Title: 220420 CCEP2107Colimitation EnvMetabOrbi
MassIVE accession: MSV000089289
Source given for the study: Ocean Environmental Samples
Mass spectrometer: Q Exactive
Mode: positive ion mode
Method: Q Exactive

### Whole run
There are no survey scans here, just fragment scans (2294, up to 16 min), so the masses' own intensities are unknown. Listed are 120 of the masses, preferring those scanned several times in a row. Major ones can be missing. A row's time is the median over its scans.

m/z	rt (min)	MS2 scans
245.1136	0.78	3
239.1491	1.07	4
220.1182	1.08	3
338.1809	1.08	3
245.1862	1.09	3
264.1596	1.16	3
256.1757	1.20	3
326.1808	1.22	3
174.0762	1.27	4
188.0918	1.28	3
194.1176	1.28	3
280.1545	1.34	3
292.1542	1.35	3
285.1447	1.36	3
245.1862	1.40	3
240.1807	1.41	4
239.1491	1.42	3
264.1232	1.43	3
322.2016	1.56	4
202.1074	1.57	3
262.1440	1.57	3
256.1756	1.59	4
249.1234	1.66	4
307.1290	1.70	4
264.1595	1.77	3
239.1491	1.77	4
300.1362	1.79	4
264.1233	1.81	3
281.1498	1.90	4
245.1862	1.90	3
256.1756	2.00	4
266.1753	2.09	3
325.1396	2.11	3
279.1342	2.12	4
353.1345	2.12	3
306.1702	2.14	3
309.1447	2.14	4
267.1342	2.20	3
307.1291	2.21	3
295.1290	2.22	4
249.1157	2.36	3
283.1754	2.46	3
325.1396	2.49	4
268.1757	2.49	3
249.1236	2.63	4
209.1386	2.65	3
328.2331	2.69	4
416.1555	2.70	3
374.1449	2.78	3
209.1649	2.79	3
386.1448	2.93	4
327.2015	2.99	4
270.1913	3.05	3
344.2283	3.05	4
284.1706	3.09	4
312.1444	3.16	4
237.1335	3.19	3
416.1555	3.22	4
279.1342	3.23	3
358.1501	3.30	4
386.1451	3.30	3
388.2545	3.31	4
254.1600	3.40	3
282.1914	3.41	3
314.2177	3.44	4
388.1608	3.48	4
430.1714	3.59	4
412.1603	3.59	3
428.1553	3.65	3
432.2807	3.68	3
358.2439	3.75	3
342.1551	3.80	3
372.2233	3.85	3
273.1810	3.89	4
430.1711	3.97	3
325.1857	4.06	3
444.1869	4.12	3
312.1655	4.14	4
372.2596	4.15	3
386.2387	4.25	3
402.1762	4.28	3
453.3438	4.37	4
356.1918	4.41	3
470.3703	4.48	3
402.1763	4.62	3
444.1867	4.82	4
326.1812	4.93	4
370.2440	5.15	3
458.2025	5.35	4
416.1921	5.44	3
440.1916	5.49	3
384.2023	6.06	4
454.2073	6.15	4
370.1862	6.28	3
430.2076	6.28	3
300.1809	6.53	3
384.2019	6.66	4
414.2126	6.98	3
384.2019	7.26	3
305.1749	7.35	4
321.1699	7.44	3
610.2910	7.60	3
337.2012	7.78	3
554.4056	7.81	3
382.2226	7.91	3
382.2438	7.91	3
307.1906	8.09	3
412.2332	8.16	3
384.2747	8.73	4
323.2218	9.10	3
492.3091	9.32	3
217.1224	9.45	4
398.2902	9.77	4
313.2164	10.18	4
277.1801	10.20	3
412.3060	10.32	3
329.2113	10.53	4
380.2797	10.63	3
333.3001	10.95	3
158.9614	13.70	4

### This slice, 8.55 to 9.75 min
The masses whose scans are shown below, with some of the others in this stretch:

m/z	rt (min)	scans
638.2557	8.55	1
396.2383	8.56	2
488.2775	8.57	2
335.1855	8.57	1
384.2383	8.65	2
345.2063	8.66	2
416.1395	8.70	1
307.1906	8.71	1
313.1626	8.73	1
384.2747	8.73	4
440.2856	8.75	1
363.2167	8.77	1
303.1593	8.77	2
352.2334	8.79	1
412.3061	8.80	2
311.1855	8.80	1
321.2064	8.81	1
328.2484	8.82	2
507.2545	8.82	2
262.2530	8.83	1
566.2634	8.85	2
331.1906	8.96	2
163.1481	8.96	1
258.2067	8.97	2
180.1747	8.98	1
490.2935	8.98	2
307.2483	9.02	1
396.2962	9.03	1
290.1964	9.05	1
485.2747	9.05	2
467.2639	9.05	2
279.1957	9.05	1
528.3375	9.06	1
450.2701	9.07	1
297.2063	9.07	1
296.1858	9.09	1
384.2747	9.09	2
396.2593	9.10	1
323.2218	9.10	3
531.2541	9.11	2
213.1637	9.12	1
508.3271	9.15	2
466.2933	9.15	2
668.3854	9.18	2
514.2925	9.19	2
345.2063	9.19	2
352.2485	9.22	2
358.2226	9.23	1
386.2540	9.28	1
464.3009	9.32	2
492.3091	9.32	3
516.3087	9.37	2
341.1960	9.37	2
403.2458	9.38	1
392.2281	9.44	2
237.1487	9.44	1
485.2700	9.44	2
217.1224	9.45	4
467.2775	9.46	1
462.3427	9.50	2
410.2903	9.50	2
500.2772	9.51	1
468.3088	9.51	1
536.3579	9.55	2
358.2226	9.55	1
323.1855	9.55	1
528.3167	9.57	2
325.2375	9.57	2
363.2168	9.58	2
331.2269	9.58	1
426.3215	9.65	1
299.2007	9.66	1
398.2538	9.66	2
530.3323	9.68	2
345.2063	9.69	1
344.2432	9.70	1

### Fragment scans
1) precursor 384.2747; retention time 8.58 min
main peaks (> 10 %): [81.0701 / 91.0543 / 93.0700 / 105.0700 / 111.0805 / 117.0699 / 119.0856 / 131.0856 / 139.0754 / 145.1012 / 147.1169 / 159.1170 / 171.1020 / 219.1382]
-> A weak lead: FA 20:4;O3 methyl ester, C21H34O5, [M+NH4]+. Estimated probability 0.55.
Fragment ions:
- m/z 81.0701 C6H9+
- m/z 91.0543 C7H7+
- m/z 93.0700 C7H9+
- m/z 105.0700 C8H9+
- m/z 111.0805 C7H11O+
- m/z 117.0699 C9H9+
- m/z 119.0856 C9H11+
- m/z 131.0856 C10H11+
- m/z 139.0754 C8H11O2+
- m/z 145.1012 C11H13+
- m/z 147.1169 C11H15+
- m/z 159.1170 C12H15+
- m/z 171.1020 C9H15O3+

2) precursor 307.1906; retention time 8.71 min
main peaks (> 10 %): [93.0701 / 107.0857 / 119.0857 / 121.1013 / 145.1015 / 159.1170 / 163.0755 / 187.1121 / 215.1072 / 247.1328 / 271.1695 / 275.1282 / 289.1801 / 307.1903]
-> Level 3: related to the [M+H]+ ion of Damsin, C=C1C(=O)OC2C1CCC(C)C1CCC(=O)C12C, with +C3H6O (+58.0419 Da). Ion C18H27O4+, neutral C18H26O4. The formula is firmer than the structure.
Fragment ions:
- m/z 93.0701 C7H9+
- m/z 107.0857 C8H11+
- m/z 119.0857 C9H11+
- m/z 121.1013 C9H13+
- m/z 145.1015 C11H13+
- m/z 159.1170 C12H15+
- m/z 187.1121 C13H15O+
- m/z 247.1328 C15H19O3+
- m/z 271.1695 C18H23O2+
- m/z 289.1801 C18H25O3+
- m/z 307.1903 C18H27O4+ (precursor)

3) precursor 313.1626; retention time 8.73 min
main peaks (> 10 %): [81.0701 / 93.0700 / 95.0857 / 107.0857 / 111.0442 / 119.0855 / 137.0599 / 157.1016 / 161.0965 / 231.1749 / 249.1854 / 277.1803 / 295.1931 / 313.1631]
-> Ion formula probably C14H26NaO6+. Another ion of the same compound would help confirm this. Estimated probability 0.57.
Fragment ions:
- m/z 81.0701 C6H9+
- m/z 93.0700 C7H9+
- m/z 95.0857 C7H11+
- m/z 107.0857 C8H11+
- m/z 111.0442 C6H7O2+
- m/z 119.0855 C9H11+
- m/z 137.0599 C8H9O2+
- m/z 157.1016 C12H13+
- m/z 161.0965 C11H13O+
- m/z 313.1631 C14H26NaO6+ (precursor)

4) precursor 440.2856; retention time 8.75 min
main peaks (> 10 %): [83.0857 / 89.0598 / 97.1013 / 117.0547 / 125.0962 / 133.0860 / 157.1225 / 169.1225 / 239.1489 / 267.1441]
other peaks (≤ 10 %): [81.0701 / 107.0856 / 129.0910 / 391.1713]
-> C20H42NO9+; most likely C20H38O9 as [M+NH4]+. No structure assigned. Estimated probability 1.00.
Fragment ions:
- m/z 81.0701 C6H9+
- m/z 83.0857 C6H11+
- m/z 89.0598 C4H9O2+
- m/z 97.1013 C7H13+
- m/z 107.0856 C8H11+
- m/z 117.0547 C5H9O3+
- m/z 125.0962 C8H13O+
- m/z 129.0910 C7H13O2+
- m/z 133.0860 C6H13O3+
- m/z 157.1225 C9H17O2+
- m/z 169.1225 C10H17O2+
- m/z 239.1489 C10H23O6+
- m/z 267.1441 C11H23O7+

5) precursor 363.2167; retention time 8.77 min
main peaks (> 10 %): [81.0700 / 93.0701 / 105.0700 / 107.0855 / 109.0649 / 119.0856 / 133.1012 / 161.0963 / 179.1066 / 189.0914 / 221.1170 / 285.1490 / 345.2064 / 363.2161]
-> C21H31O5+; most likely C21H30O5 as [M+H]+. No structure assigned. Estimated probability 0.85.
Fragment ions:
- m/z 81.0700 C6H9+
- m/z 93.0701 C7H9+
- m/z 105.0700 C8H9+
- m/z 107.0855 C8H11+
- m/z 109.0649 C7H9O+
- m/z 119.0856 C9H11+
- m/z 133.1012 C10H13+
- m/z 161.0963 C11H13O+
- m/z 179.1066 C11H15O2+
- m/z 189.0914 C12H13O2+
- m/z 221.1170 C13H17O3+
- m/z 285.1490 C18H21O3+
- m/z 345.2064 C21H29O4+
- m/z 363.2161 C21H31O5+ (precursor)

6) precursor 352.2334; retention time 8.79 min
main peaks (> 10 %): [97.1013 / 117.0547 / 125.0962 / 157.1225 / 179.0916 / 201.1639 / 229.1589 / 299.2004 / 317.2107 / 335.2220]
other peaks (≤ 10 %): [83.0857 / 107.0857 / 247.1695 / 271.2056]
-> C16H34NO7+; most likely C16H30O7 as [M+NH4]+. No structure assigned. Estimated probability 0.96.
Fragment ions:
- m/z 83.0857 C6H11+
- m/z 97.1013 C7H13+
- m/z 107.0857 C8H11+
- m/z 117.0547 C5H9O3+
- m/z 125.0962 C8H13O+
- m/z 157.1225 C9H17O2+
- m/z 179.0916 C7H15O5+
- m/z 201.1639 C15H21+

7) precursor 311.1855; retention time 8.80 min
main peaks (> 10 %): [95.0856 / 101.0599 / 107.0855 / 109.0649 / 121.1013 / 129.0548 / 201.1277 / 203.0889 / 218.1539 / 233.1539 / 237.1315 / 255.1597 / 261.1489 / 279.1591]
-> Composition C17H27O5+; not identified further. Estimated probability 0.91.
Fragment ions:
- m/z 95.0856 C7H11+
- m/z 101.0599 C5H9O2+
- m/z 107.0855 C8H11+
- m/z 109.0649 C7H9O+
- m/z 121.1013 C9H13+
- m/z 129.0548 C6H9O3+
- m/z 201.1277 C14H17O+
- m/z 233.1539 C15H21O2+
- m/z 255.1597 C14H23O4+
- m/z 261.1489 C16H21O3+
- m/z 279.1591 C16H23O4+

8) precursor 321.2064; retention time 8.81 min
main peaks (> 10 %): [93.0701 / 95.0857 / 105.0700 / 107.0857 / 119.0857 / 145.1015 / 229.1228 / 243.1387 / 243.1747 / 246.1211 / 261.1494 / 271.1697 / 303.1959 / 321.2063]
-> C19H29O4+; most likely C19H28O4 as [M+H]+. No structure assigned. Estimated probability 0.83.
Fragment ions:
- m/z 93.0701 C7H9+
- m/z 95.0857 C7H11+
- m/z 105.0700 C8H9+
- m/z 107.0857 C8H11+
- m/z 119.0857 C9H11+
- m/z 145.1015 C11H13+
- m/z 243.1387 C16H19O2+
- m/z 243.1747 C17H23O+
- m/z 261.1494 C16H21O3+
- m/z 271.1697 C18H23O2+
- m/z 303.1959 C19H27O3+
- m/z 321.2063 C19H29O4+ (precursor)

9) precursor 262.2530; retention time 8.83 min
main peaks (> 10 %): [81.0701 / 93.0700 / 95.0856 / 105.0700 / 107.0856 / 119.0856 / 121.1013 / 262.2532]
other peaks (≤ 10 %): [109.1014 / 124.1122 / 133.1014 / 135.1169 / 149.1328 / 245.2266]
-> Composition C18H32N+; not identified further. Estimated probability 1.00.
Fragment ions:
- m/z 81.0701 C6H9+
- m/z 93.0700 C7H9+
- m/z 95.0856 C7H11+
- m/z 105.0700 C8H9+
- m/z 107.0856 C8H11+
- m/z 109.1014 C8H13+
- m/z 119.0856 C9H11+
- m/z 121.1013 C9H13+
- m/z 124.1122 C8H14N+
- m/z 133.1014 C10H13+
- m/z 135.1169 C10H15+
- m/z 149.1328 C11H17+
- m/z 245.2266 C18H29+
- m/z 262.2532 C18H32N+ (precursor)

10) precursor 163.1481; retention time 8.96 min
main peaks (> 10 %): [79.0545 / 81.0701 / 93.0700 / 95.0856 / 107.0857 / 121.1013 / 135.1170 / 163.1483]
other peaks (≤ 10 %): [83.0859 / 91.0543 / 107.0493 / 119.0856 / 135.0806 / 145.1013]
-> Composition C12H19+; not identified further. May be an in-source fragment. Estimated probability 1.00.
Fragment ions:
- m/z 79.0545 C6H7+
- m/z 81.0701 C6H9+
- m/z 83.0859 C6H11+
- m/z 91.0543 C7H7+
- m/z 93.0700 C7H9+
- m/z 95.0856 C7H11+
- m/z 107.0857 C8H11+
- m/z 119.0856 C9H11+
- m/z 121.1013 C9H13+
- m/z 135.1170 C10H15+
- m/z 163.1483 C12H19+ (precursor)

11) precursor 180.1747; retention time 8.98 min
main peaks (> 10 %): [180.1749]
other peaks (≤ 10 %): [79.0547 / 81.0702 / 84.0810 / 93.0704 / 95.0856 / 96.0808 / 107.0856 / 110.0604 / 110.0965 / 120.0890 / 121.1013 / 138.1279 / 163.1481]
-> Composition C12H22N+; not identified further. May be an in-source fragment. Estimated probability 1.00.
Fragment ions:
- m/z 79.0547 C6H7+
- m/z 81.0702 C6H9+
- m/z 84.0810 C5H10N+
- m/z 93.0704 C7H9+
- m/z 95.0856 C7H11+
- m/z 96.0808 C6H10N+
- m/z 107.0856 C8H11+
- m/z 110.0965 C7H12N+
- m/z 121.1013 C9H13+
- m/z 138.1279 C9H16N+
- m/z 163.1481 C12H19+
- m/z 180.1749 C12H22N+ (precursor)

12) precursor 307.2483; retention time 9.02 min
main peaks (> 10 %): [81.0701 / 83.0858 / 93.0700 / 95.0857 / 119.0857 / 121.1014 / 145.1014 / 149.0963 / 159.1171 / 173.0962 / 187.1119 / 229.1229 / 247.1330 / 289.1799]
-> Composition C16H35O5+; not identified further. Another ion of the same compound would help confirm this. Estimated probability 0.95.
Fragment ions:
- m/z 81.0701 C6H9+
- m/z 83.0858 C6H11+
- m/z 93.0700 C7H9+
- m/z 95.0857 C7H11+
- m/z 119.0857 C9H11+
- m/z 121.1014 C9H13+
- m/z 145.1014 C11H13+
- m/z 149.0963 C10H13O+
- m/z 159.1171 C12H15+

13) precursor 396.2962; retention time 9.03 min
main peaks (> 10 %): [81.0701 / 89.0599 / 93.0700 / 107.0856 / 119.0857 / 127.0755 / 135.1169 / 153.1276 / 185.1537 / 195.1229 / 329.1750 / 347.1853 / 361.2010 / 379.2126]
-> C19H42NO7+; most likely C19H38O7 as [M+NH4]+. No structure assigned. Estimated probability 0.93.
Fragment ions:
- m/z 81.0701 C6H9+
- m/z 89.0599 C4H9O2+
- m/z 93.0700 C7H9+
- m/z 107.0856 C8H11+
- m/z 119.0857 C9H11+
- m/z 127.0755 C7H11O2+
- m/z 135.1169 C10H15+
- m/z 153.1276 C10H17O+
- m/z 185.1537 C11H21O2+
- m/z 195.1229 C8H19O5+

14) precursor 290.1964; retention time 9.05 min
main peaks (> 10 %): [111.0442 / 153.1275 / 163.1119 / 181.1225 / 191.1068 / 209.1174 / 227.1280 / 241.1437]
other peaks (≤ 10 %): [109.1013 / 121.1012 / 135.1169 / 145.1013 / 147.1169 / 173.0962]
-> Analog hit: 4-Oxododecanedioic acid | O=C(O)CCCCCCCC(=O)CCC(=O)O | [M+NH4]+ | delta +28.0313 | +C2H4. Ion C14H28NO5+, neutral C14H24O5. The formula is firmer than the structure.
Fragment ions:
- m/z 109.1013 C8H13+
- m/z 111.0442 C6H7O2+
- m/z 121.1012 C9H13+
- m/z 135.1169 C10H15+
- m/z 145.1013 C11H13+
- m/z 147.1169 C11H15+
- m/z 153.1275 C10H17O+
- m/z 163.1119 C11H15O+
- m/z 173.0962 C12H13O+
- m/z 181.1225 C11H17O2+
- m/z 191.1068 C12H15O2+
- m/z 209.1174 C12H17O3+
- m/z 227.1280 C12H19O4+

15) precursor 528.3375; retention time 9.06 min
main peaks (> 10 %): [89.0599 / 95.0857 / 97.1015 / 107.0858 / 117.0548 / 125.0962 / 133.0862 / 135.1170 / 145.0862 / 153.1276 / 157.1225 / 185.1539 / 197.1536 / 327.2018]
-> C24H50NO11+; most likely C24H46O11 as [M+NH4]+. No structure assigned. Estimated probability 0.91.
Fragment ions:
- m/z 89.0599 C4H9O2+
- m/z 95.0857 C7H11+
- m/z 97.1015 C7H13+
- m/z 107.0858 C8H11+
- m/z 117.0548 C5H9O3+
- m/z 125.0962 C8H13O+
- m/z 133.0862 C6H13O3+
- m/z 135.1170 C10H15+
- m/z 145.0862 C7H13O3+
- m/z 153.1276 C10H17O+
- m/z 157.1225 C9H17O2+
- m/z 185.1539 C11H21O2+
- m/z 197.1536 C12H21O2+
- m/z 327.2018 C14H31O8+

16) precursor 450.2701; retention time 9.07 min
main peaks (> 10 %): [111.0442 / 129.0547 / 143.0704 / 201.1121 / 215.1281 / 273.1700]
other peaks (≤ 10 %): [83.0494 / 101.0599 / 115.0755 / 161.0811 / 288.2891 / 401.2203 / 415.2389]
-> C21H40NO9+; most likely C21H36O9 as [M+NH4]+. No structure assigned. Estimated probability 0.97.
Fragment ions:
- m/z 83.0494 C5H7O+
- m/z 101.0599 C5H9O2+
- m/z 111.0442 C6H7O2+
- m/z 115.0755 C6H11O2+
- m/z 129.0547 C6H9O3+
- m/z 143.0704 C7H11O3+
- m/z 161.0811 C7H13O4+
- m/z 201.1121 C10H17O4+
- m/z 215.1281 C11H19O4+
- m/z 273.1700 C14H25O5+
- m/z 288.2891 C17H38NO2+

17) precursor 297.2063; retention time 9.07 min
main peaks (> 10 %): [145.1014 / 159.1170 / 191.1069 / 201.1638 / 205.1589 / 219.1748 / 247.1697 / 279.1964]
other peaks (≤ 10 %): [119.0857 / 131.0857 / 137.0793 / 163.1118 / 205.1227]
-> Composition C17H29O4+; not identified further. Estimated probability 1.00.
Fragment ions:
- m/z 119.0857 C9H11+
- m/z 131.0857 C10H11+
- m/z 145.1014 C11H13+
- m/z 159.1170 C12H15+
- m/z 163.1118 C11H15O+
- m/z 201.1638 C15H21+
- m/z 205.1589 C14H21O+
- m/z 219.1748 C15H23O+
- m/z 247.1697 C16H23O2+
- m/z 279.1964 C17H27O3+

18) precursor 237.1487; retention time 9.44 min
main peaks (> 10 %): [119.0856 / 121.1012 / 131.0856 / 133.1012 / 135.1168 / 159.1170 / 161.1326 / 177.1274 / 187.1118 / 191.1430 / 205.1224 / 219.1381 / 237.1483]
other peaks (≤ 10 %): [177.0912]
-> C14H21O3+; most likely C14H20O3 as [M+H]+. No structure assigned. Estimated probability 0.90.
Fragment ions:
- m/z 119.0856 C9H11+
- m/z 121.1012 C9H13+
- m/z 131.0856 C10H11+
- m/z 133.1012 C10H13+
- m/z 135.1168 C10H15+
- m/z 159.1170 C12H15+
- m/z 161.1326 C12H17+
- m/z 177.0912 C11H13O2+
- m/z 177.1274 C12H17O+
- m/z 187.1118 C13H15O+
- m/z 191.1430 C13H19O+
- m/z 205.1224 C13H17O2+
- m/z 219.1381 C14H19O2+
- m/z 237.1483 C14H21O3+ (precursor)

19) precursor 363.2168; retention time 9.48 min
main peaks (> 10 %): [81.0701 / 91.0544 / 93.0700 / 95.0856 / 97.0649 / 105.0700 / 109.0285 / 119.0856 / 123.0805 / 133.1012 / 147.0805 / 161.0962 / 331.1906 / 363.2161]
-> Composition C21H31O5+; not identified further. Estimated probability 1.00.
Fragment ions:
- m/z 81.0701 C6H9+
- m/z 91.0544 C7H7+
- m/z 93.0700 C7H9+
- m/z 95.0856 C7H11+
- m/z 97.0649 C6H9O+
- m/z 105.0700 C8H9+
- m/z 109.0285 C6H5O2+
- m/z 119.0856 C9H11+
- m/z 123.0805 C8H11O+
- m/z 133.1012 C10H13+
- m/z 147.0805 C10H11O+
- m/z 161.0962 C11H13O+
- m/z 331.1906 C20H27O4+
- m/z 363.2161 C21H31O5+ (precursor)

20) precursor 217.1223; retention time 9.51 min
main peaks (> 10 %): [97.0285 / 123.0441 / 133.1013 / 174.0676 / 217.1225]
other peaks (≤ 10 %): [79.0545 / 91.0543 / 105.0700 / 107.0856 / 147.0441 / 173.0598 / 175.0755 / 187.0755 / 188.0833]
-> Composition C14H17O2+; not identified further. Estimated probability 1.00.
Fragment ions:
- m/z 79.0545 C6H7+
- m/z 91.0543 C7H7+
- m/z 97.0285 C5H5O2+
- m/z 105.0700 C8H9+
- m/z 107.0856 C8H11+
- m/z 123.0441 C7H7O2+
- m/z 133.1013 C10H13+
- m/z 147.0441 C9H7O2+
- m/z 173.0598 C11H9O2+
- m/z 174.0676 C11H10O2+•
- m/z 175.0755 C11H11O2+
- m/z 187.0755 C12H11O2+
- m/z 188.0833 C12H12O2+•
- m/z 217.1225 C14H17O2+ (precursor)

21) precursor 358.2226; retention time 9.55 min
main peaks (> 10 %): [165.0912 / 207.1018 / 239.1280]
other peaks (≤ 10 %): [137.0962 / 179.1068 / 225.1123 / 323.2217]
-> C18H32NO6+; most likely C18H28O6 as [M+NH4]+. No structure assigned. Estimated probability 0.97.
Fragment ions:
- m/z 137.0962 C9H13O+
- m/z 165.0912 C10H13O2+
- m/z 179.1068 C11H15O2+
- m/z 225.1123 C12H17O4+
- m/z 239.1280 C13H19O4+

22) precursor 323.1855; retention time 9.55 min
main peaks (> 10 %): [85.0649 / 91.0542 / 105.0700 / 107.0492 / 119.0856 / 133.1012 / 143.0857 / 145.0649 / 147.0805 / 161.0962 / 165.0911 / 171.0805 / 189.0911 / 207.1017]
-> C18H27O5+; most likely C18H26O5 as [M+H]+. No structure assigned. Estimated probability 0.86.
Fragment ions:
- m/z 85.0649 C5H9O+
- m/z 91.0542 C7H7+
- m/z 105.0700 C8H9+
- m/z 107.0492 C7H7O+
- m/z 119.0856 C9H11+
- m/z 133.1012 C10H13+
- m/z 143.0857 C11H11+
- m/z 145.0649 C10H9O+
- m/z 147.0805 C10H11O+
- m/z 161.0962 C11H13O+
- m/z 165.0911 C10H13O2+
- m/z 171.0805 C12H11O+
- m/z 189.0911 C12H13O2+
- m/z 207.1017 C12H15O3+
Candidates for C18H26O5 [M+H]+, with the chance of each:
- COC(=O)CCCC=CCC1=CC(OC2CCCCO2)CC1=O: 0.11
- other: 0.89

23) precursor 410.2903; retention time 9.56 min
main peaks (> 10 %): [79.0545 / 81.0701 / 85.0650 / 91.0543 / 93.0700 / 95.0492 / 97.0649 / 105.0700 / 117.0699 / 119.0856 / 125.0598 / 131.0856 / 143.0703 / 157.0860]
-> Composition C23H40NO5+; not identified further. Estimated probability 1.00. Class: Fatty Acyls.
Fragment ions:
- m/z 79.0545 C6H7+
- m/z 81.0701 C6H9+
- m/z 85.0650 C5H9O+
- m/z 91.0543 C7H7+
- m/z 93.0700 C7H9+
- m/z 95.0492 C6H7O+
- m/z 97.0649 C6H9O+
- m/z 105.0700 C8H9+
- m/z 117.0699 C9H9+
- m/z 119.0856 C9H11+
- m/z 125.0598 C7H9O2+
- m/z 131.0856 C10H11+
- m/z 143.0703 C7H11O3+
- m/z 157.0860 C8H13O3+

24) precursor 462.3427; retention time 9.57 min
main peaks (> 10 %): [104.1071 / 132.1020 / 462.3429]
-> Composition C24H48NO7+; not identified further. Estimated probability 0.90.
Fragment ions:
- m/z 104.1071 C5H14NO+
- m/z 132.1020 C6H14NO2+
- m/z 462.3429 C24H48NO7+ (precursor)

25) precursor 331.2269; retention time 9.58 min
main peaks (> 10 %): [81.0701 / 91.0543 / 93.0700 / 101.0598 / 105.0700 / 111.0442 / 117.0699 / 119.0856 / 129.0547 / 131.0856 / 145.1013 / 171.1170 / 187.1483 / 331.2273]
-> Composition C21H31O3+; not identified further. Estimated probability 1.00.
Fragment ions:
- m/z 81.0701 C6H9+
- m/z 91.0543 C7H7+
- m/z 93.0700 C7H9+
- m/z 101.0598 C5H9O2+
- m/z 105.0700 C8H9+
- m/z 111.0442 C6H7O2+
- m/z 117.0699 C9H9+
- m/z 119.0856 C9H11+
- m/z 129.0547 C6H9O3+
- m/z 131.0856 C10H11+
- m/z 145.1013 C11H13+
- m/z 171.1170 C13H15+
- m/z 187.1483 C14H19+
- m/z 331.2273 C21H31O3+ (precursor)

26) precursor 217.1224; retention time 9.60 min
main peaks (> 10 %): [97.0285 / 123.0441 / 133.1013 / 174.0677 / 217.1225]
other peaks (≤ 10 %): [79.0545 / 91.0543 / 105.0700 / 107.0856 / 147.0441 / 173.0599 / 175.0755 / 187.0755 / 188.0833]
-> Composition C14H17O2+; not identified further. Estimated probability 1.00.
Fragment ions:
- m/z 79.0545 C6H7+
- m/z 91.0543 C7H7+
- m/z 97.0285 C5H5O2+
- m/z 105.0700 C8H9+
- m/z 107.0856 C8H11+
- m/z 123.0441 C7H7O2+
- m/z 133.1013 C10H13+
- m/z 147.0441 C9H7O2+
- m/z 173.0599 C11H9O2+
- m/z 174.0677 C11H10O2+•
- m/z 175.0755 C11H11O2+
- m/z 187.0755 C12H11O2+
- m/z 188.0833 C12H12O2+•
- m/z 217.1225 C14H17O2+ (precursor)

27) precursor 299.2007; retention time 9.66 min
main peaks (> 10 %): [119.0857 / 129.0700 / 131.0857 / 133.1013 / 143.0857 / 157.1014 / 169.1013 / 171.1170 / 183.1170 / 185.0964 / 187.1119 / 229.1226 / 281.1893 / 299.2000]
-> Composition C20H27O2+; not identified further. Estimated probability 1.00.
Fragment ions:
- m/z 119.0857 C9H11+
- m/z 129.0700 C10H9+
- m/z 131.0857 C10H11+
- m/z 133.1013 C10H13+
- m/z 143.0857 C11H11+
- m/z 157.1014 C12H13+
- m/z 169.1013 C13H13+
- m/z 171.1170 C13H15+
- m/z 183.1170 C14H15+
- m/z 185.0964 C13H13O+
- m/z 187.1119 C13H15O+
- m/z 229.1226 C15H17O2+
- m/z 281.1893 C20H25O+
- m/z 299.2000 C20H27O2+ (precursor)

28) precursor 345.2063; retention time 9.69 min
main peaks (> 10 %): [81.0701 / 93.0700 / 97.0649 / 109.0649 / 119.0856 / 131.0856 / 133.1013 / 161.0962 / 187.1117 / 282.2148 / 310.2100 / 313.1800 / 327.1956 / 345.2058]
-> Composition C21H29O4+; not identified further. Estimated probability 1.00.
Fragment ions:
- m/z 81.0701 C6H9+
- m/z 93.0700 C7H9+
- m/z 97.0649 C6H9O+
- m/z 109.0649 C7H9O+
- m/z 119.0856 C9H11+
- m/z 131.0856 C10H11+
- m/z 133.1013 C10H13+
- m/z 161.0962 C11H13O+
- m/z 187.1117 C13H15O+
- m/z 313.1800 C20H25O3+
- m/z 327.1956 C21H27O3+
- m/z 345.2058 C21H29O4+ (precursor)

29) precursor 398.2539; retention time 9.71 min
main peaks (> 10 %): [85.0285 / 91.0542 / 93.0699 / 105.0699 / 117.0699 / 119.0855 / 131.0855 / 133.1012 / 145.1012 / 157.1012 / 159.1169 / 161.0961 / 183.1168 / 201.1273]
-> Composition C21H36NO6+; not identified further. Estimated probability 0.98.
Fragment ions:
- m/z 85.0285 C4H5O2+
- m/z 91.0542 C7H7+
- m/z 93.0699 C7H9+
- m/z 105.0699 C8H9+
- m/z 117.0699 C9H9+
- m/z 119.0855 C9H11+
- m/z 131.0855 C10H11+
- m/z 133.1012 C10H13+
- m/z 145.1012 C11H13+
- m/z 157.1012 C12H13+
- m/z 159.1169 C12H15+
- m/z 161.0961 C11H13O+
- m/z 183.1168 C14H15+
- m/z 201.1273 C14H17O+

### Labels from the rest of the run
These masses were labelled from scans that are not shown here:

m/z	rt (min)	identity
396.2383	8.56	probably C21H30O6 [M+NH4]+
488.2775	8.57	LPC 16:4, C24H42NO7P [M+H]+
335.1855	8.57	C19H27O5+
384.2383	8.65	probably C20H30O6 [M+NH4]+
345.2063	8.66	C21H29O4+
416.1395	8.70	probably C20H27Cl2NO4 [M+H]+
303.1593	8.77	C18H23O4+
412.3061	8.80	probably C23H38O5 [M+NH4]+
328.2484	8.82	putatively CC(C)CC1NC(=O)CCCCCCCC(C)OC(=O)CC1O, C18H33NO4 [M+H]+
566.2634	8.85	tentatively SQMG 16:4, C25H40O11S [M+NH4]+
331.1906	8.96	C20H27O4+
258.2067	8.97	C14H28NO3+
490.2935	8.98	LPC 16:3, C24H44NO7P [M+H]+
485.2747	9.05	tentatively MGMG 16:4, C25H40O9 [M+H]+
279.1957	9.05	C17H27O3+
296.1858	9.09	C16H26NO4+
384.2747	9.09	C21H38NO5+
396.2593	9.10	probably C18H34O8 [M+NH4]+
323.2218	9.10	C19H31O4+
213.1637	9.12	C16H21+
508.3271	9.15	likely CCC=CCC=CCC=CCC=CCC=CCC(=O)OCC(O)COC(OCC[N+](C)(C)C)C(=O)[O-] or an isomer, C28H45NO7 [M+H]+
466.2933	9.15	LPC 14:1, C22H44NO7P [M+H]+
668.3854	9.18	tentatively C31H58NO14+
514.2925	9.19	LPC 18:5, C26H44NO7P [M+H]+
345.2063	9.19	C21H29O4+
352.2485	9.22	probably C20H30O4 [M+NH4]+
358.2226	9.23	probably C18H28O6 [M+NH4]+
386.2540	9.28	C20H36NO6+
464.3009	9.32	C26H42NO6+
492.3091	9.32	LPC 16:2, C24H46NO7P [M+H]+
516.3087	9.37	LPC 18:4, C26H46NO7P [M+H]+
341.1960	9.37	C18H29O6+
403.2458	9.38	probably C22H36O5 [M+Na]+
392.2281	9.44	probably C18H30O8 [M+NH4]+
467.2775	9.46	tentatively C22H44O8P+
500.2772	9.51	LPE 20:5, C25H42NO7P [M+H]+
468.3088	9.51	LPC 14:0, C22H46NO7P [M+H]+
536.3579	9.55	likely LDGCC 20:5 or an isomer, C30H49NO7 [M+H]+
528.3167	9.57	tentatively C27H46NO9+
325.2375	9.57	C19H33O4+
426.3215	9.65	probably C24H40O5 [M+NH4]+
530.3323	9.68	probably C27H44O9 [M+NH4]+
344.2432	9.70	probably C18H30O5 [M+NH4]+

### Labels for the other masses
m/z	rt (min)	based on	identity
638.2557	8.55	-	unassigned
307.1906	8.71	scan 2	probably C18H26O4 [M+H]+
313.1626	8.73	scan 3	tentatively C14H26NaO6+
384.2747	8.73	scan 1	tentatively FA 20:4;O3 methyl ester, C21H34O5 [M+NH4]+
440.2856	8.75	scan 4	probably C20H38O9 [M+NH4]+
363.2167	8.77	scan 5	probably C21H30O5 [M+H]+
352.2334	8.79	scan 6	probably C16H30O7 [M+NH4]+
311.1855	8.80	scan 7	C17H27O5+
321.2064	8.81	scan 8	probably C19H28O4 [M+H]+
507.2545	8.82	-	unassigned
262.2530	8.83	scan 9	C18H32N+
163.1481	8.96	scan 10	C12H19+
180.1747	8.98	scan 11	C12H22N+
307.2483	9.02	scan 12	probably C16H35O5+
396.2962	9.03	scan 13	probably C19H38O7 [M+NH4]+
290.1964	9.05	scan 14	probably C14H24O5 [M+NH4]+
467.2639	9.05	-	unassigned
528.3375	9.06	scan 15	probably C24H46O11 [M+NH4]+
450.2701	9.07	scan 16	probably C21H36O9 [M+NH4]+
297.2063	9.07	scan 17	C17H29O4+
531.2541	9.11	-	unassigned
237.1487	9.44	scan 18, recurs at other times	probably C14H20O3 [M+H]+ (perhaps background, or a peak's tail)
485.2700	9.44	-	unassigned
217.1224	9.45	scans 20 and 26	C14H17O2+
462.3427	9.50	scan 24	C24H48NO7+
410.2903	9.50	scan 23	C23H40NO5+
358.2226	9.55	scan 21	probably C18H28O6 [M+NH4]+
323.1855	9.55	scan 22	probably C18H26O5 [M+H]+
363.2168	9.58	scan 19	C21H31O5+
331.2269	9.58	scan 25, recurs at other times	C21H31O3+ (perhaps background, or a peak's tail)
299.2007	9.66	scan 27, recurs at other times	C20H27O2+ (perhaps background, or a peak's tail)
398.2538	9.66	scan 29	C21H36NO6+
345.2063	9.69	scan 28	C21H29O4+